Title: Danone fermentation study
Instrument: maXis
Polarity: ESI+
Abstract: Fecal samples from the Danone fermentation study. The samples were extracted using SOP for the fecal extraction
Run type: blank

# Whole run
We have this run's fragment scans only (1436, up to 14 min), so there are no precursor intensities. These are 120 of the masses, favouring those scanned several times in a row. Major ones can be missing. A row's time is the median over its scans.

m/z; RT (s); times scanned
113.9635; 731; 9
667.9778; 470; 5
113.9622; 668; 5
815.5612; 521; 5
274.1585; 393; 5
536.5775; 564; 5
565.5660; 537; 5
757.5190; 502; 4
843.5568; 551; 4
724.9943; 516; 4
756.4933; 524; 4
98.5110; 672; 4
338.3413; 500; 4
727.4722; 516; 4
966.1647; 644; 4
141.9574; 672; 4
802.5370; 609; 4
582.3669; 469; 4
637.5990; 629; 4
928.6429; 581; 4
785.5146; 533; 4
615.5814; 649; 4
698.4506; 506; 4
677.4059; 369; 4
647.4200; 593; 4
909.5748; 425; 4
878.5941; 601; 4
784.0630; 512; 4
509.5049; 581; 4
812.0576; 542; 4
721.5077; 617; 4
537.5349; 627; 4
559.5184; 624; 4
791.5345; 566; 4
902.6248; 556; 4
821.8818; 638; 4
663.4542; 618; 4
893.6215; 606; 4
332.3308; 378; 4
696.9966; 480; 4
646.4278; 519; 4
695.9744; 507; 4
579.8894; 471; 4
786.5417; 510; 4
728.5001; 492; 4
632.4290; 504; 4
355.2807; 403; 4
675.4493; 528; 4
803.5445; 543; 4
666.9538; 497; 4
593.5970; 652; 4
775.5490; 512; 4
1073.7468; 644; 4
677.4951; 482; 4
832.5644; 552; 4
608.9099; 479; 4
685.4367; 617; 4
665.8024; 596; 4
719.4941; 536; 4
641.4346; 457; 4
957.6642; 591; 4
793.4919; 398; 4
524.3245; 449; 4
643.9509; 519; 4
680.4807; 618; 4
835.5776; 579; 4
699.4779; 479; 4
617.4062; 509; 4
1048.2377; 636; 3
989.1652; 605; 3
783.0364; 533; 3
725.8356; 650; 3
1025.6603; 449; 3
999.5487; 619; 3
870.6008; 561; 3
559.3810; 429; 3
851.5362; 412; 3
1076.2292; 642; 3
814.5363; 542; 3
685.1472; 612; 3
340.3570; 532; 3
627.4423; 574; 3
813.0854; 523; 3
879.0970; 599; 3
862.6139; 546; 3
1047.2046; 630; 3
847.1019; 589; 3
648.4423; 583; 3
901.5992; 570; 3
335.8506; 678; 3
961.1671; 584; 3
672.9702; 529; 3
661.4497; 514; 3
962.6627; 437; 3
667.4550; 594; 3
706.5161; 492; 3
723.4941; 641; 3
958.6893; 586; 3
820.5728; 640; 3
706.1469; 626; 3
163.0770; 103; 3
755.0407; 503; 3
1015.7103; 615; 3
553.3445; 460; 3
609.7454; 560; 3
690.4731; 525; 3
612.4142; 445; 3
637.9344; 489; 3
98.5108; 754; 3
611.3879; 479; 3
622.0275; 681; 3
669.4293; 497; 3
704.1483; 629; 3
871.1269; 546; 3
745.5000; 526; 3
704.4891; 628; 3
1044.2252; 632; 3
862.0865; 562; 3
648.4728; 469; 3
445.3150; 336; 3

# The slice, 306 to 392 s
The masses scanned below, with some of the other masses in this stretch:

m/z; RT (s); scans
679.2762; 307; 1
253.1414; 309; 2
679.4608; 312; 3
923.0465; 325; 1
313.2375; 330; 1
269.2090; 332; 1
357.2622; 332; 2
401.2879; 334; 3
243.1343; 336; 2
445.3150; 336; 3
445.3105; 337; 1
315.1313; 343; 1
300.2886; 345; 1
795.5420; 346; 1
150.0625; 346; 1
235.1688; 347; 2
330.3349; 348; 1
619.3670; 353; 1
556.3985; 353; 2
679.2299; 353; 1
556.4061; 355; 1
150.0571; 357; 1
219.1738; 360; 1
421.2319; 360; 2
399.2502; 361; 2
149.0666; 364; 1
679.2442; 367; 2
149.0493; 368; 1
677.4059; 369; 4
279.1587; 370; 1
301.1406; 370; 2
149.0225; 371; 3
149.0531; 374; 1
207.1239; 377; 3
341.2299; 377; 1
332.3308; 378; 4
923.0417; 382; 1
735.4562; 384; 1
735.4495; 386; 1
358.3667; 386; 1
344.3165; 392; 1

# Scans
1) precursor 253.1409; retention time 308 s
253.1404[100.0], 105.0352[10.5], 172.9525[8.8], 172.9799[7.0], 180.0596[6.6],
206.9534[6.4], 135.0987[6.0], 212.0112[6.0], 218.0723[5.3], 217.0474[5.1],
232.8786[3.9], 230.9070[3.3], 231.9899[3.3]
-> Composition C12H22NaO4+; not identified further. Another ion of the same compound would help confirm this.

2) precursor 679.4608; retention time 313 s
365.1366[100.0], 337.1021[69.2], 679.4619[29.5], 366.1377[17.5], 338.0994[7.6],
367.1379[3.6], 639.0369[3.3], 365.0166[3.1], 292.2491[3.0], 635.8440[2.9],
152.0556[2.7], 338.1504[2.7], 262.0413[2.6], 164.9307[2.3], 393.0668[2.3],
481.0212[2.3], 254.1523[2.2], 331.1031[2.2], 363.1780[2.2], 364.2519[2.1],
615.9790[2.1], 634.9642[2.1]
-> Best ion formula, uncertain: C33H68NaO12+. Another ion of the same compound would help confirm this.

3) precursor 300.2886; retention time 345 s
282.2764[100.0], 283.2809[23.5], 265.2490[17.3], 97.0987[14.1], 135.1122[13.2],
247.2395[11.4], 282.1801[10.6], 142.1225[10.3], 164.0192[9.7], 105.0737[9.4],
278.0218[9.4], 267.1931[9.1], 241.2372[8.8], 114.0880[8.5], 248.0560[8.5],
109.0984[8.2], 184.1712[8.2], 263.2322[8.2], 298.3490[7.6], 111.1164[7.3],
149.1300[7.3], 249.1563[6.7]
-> Ion C18H38NO2+, likely [M+H]+ of C18H37NO2; structure open.

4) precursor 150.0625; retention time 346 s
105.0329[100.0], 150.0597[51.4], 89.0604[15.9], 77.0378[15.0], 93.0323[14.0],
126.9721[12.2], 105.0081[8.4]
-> Unassigned.

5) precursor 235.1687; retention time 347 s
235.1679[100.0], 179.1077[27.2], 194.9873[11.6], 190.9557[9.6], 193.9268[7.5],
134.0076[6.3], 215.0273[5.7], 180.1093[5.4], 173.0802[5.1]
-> Composition C15H23O2+; not identified further. A better scan would help confirm this.

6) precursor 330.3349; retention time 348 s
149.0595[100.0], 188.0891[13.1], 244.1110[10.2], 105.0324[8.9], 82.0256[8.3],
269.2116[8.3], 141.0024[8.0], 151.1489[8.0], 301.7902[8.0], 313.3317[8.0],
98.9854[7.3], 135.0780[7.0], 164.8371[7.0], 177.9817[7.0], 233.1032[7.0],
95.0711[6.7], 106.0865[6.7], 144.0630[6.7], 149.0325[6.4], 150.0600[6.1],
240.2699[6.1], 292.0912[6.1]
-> Ranked ion formulas (unconfirmed): C20H44NO2+ 0.18. Low-mass fragments fit 106.0865 C4H12NO2+.

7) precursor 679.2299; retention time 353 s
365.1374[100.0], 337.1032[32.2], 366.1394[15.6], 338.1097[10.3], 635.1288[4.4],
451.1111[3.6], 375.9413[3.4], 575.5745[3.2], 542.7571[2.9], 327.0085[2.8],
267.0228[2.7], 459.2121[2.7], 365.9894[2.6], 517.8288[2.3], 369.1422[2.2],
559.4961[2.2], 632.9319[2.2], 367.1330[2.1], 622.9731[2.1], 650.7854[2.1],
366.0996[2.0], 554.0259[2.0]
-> Ranked ion formulas (unconfirmed): C26H39N4O17+ 0.18.

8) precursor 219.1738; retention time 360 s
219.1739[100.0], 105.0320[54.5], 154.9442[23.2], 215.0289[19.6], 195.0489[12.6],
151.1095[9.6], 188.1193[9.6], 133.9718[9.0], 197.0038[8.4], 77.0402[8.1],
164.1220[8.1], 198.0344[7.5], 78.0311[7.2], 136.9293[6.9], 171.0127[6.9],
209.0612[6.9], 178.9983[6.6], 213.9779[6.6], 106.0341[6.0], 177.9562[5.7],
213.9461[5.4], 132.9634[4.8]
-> Best ion formula, uncertain: C15H23O+. A better scan would help confirm this.

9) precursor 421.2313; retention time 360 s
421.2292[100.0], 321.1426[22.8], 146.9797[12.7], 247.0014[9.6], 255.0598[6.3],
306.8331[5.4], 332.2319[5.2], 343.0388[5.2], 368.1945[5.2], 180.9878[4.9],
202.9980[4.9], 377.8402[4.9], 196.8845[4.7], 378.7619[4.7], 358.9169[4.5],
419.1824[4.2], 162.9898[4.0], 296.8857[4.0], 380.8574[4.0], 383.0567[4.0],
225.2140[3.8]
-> Tentatively Tri(butoxyethyl)phosphate, CCCCOCCOP(=O)(OCCOCCCC)OCCOCCCC (C18H39O7P, [M+Na]+).

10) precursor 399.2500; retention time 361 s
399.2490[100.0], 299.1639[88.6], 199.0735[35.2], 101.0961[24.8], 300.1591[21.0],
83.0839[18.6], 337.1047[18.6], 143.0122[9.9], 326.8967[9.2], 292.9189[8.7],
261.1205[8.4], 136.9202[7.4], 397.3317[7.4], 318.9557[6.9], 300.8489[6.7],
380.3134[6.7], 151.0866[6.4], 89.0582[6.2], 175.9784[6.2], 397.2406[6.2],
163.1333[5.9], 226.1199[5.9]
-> Elutes with scan 9, and the two masses fit one molecule, C18H39O7P, as [M+Na]+ there and [M+H]+ here. So this ion is probably C18H40O7P+.

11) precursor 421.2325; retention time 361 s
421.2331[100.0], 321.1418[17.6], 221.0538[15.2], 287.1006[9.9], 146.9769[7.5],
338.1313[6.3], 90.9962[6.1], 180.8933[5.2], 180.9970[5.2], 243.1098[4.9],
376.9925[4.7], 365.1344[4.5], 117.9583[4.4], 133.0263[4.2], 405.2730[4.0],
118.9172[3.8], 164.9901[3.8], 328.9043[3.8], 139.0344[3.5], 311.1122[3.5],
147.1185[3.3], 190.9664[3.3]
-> Tentatively Tri(butoxyethyl)phosphate, CCCCOCCOP(=O)(OCCOCCCC)OCCOCCCC (C18H39O7P, [M+Na]+).

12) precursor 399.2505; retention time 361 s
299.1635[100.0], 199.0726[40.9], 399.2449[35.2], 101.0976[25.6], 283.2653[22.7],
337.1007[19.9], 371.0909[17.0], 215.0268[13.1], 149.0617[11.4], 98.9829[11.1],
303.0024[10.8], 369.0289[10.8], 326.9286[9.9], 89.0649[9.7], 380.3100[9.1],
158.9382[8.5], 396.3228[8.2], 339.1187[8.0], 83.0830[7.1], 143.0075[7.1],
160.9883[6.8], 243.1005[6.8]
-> Appears at about the same time as scan 9, and together they fit one molecule, C18H39O7P, as [M+Na]+ there and [M+H]+ here. So this ion is probably C18H40O7P+.

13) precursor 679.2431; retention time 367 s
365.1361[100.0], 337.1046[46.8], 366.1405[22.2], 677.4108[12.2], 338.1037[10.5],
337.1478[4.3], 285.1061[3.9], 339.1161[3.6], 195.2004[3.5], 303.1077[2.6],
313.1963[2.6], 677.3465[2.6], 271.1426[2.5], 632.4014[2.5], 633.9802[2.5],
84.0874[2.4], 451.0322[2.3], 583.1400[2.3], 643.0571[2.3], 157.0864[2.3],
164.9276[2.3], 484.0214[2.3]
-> Ranked ion formulas (unconfirmed): C23H44N4O17P+ 0.19.

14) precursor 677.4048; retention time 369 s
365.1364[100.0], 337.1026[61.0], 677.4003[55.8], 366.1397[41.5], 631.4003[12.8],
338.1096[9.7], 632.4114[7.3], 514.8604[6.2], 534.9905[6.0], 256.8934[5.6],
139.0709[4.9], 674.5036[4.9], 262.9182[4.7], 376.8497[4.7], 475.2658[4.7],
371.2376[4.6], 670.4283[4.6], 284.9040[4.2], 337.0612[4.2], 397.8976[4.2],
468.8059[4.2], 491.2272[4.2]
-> Ranked ion formulas (unconfirmed): C41H57O8+ 0.45. Neutral losses: CH2O2 to 631.4003.

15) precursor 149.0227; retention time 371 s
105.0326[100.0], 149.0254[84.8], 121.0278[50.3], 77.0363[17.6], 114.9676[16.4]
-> Best ion formula, uncertain: C8H5O3+. (p = 0.81).
Peaks:
  105.0326 = C7H5O+
  121.0278 = C7H5O2+

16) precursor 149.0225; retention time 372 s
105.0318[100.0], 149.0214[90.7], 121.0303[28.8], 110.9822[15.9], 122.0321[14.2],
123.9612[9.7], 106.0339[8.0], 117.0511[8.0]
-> Composition C8H5O3+; not identified further. A better scan would help confirm this.

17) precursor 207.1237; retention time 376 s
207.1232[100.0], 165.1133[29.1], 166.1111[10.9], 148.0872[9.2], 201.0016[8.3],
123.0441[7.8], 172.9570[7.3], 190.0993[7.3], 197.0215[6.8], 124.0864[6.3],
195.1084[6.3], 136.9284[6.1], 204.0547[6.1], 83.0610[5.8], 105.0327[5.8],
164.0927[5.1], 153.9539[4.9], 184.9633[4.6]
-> Best ion formula, uncertain: C10H15N4O+.

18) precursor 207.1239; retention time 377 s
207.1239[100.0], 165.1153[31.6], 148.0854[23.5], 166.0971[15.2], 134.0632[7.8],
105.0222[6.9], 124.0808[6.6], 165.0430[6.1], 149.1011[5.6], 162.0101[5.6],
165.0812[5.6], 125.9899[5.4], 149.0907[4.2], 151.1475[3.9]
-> Best ion formula, uncertain: C10H15N4O+. A better scan would help confirm this.

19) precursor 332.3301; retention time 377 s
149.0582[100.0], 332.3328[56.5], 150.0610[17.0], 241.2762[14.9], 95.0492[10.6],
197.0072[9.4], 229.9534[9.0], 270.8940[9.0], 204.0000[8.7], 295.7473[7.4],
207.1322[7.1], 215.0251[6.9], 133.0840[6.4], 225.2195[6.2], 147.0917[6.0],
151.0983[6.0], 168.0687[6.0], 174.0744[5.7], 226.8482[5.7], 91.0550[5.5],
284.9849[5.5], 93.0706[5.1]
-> Best ion formula, uncertain: C23H42N+. A better scan would help confirm this. Much of the strong signal is not assigned to this ion.

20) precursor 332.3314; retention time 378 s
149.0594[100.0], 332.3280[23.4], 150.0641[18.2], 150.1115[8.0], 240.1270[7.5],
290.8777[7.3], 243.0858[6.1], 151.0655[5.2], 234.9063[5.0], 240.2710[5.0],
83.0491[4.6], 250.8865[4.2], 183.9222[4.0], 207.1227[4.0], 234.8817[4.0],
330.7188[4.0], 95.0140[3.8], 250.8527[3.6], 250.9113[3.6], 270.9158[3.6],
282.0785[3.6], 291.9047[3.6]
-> Composition C23H42N+; not identified further. A better scan would help confirm this. Much of the strong signal is not assigned to this ion.

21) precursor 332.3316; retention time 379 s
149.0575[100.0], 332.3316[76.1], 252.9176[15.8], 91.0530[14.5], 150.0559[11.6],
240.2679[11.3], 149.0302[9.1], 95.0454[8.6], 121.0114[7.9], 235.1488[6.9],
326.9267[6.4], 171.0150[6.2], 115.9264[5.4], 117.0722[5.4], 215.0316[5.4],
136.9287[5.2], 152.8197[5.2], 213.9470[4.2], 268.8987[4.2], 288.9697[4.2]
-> Best ion formula, uncertain: C23H42N+. Much of the strong signal is not assigned to this ion.

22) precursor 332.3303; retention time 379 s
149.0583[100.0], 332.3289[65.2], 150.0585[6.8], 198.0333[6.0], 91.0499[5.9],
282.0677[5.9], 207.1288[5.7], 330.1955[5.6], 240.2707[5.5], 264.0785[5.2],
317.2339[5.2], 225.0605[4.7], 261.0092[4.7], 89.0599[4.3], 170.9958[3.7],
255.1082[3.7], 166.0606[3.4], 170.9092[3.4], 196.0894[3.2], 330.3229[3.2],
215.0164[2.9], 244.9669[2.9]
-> Best ion formula, uncertain: C23H42N+. Much of the strong signal is not assigned to this ion.

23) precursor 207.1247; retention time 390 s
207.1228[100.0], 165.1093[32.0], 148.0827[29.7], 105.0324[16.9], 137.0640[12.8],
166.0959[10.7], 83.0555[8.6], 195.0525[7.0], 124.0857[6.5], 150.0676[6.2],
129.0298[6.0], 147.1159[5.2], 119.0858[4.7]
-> Best ion formula, uncertain: C10H15N4O+. A better scan would help confirm this.

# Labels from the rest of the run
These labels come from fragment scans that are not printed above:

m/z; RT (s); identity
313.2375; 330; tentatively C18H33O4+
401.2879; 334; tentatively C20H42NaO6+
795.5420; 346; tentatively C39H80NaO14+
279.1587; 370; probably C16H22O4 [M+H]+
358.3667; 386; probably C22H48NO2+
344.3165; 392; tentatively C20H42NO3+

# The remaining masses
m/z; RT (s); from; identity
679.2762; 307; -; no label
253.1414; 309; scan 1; probably C12H22NaO4+
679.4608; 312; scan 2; tentatively C33H68NaO12+
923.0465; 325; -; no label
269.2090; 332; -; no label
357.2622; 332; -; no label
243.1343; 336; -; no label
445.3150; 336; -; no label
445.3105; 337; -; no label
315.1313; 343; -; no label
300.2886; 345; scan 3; probably C18H37NO2 [M+H]+
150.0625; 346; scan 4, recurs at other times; no label (perhaps background, or a peak's tail)
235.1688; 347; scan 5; probably C15H23O2+
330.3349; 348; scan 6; no label
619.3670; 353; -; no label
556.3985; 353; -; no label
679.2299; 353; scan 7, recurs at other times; no label (perhaps background, or a peak's tail)
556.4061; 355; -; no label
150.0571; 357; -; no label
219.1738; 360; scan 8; tentatively C15H23O+
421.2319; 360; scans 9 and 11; tentatively Tri(butoxyethyl)phosphate, C18H39O7P [M+Na]+, usually a lab contaminant
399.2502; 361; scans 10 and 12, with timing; probably [M+H]+ of the molecule that gives 421.2319 (tentatively Tri(butoxyethyl)phosphate), usually a lab contaminant
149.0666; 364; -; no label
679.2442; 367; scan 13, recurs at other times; no label (perhaps background, or a peak's tail)
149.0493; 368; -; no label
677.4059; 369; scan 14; no label
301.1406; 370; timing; probably [M+Na]+ of the molecule that gives 279.1587 (C16H22O4)
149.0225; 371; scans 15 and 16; tentatively C8H5O3+
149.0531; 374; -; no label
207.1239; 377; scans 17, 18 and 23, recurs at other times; tentatively C10H15N4O+ (perhaps background, or a peak's tail)
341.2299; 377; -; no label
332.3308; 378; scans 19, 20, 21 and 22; tentatively C23H42N+ (the spectrum may be mixed)
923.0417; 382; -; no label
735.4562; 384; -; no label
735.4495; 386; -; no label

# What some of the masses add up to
- At 360 s, 2 masses probably come from one molecule, tentatively Tri(butoxyethyl)phosphate (C18H39O7P), usually a lab contaminant: 421.2319 [M+Na]+ and 399.2502 [M+H]+.
- At 370 s, 2 masses probably come from one molecule, C16H22O4: 279.1587 [M+H]+ and 301.1406 [M+Na]+.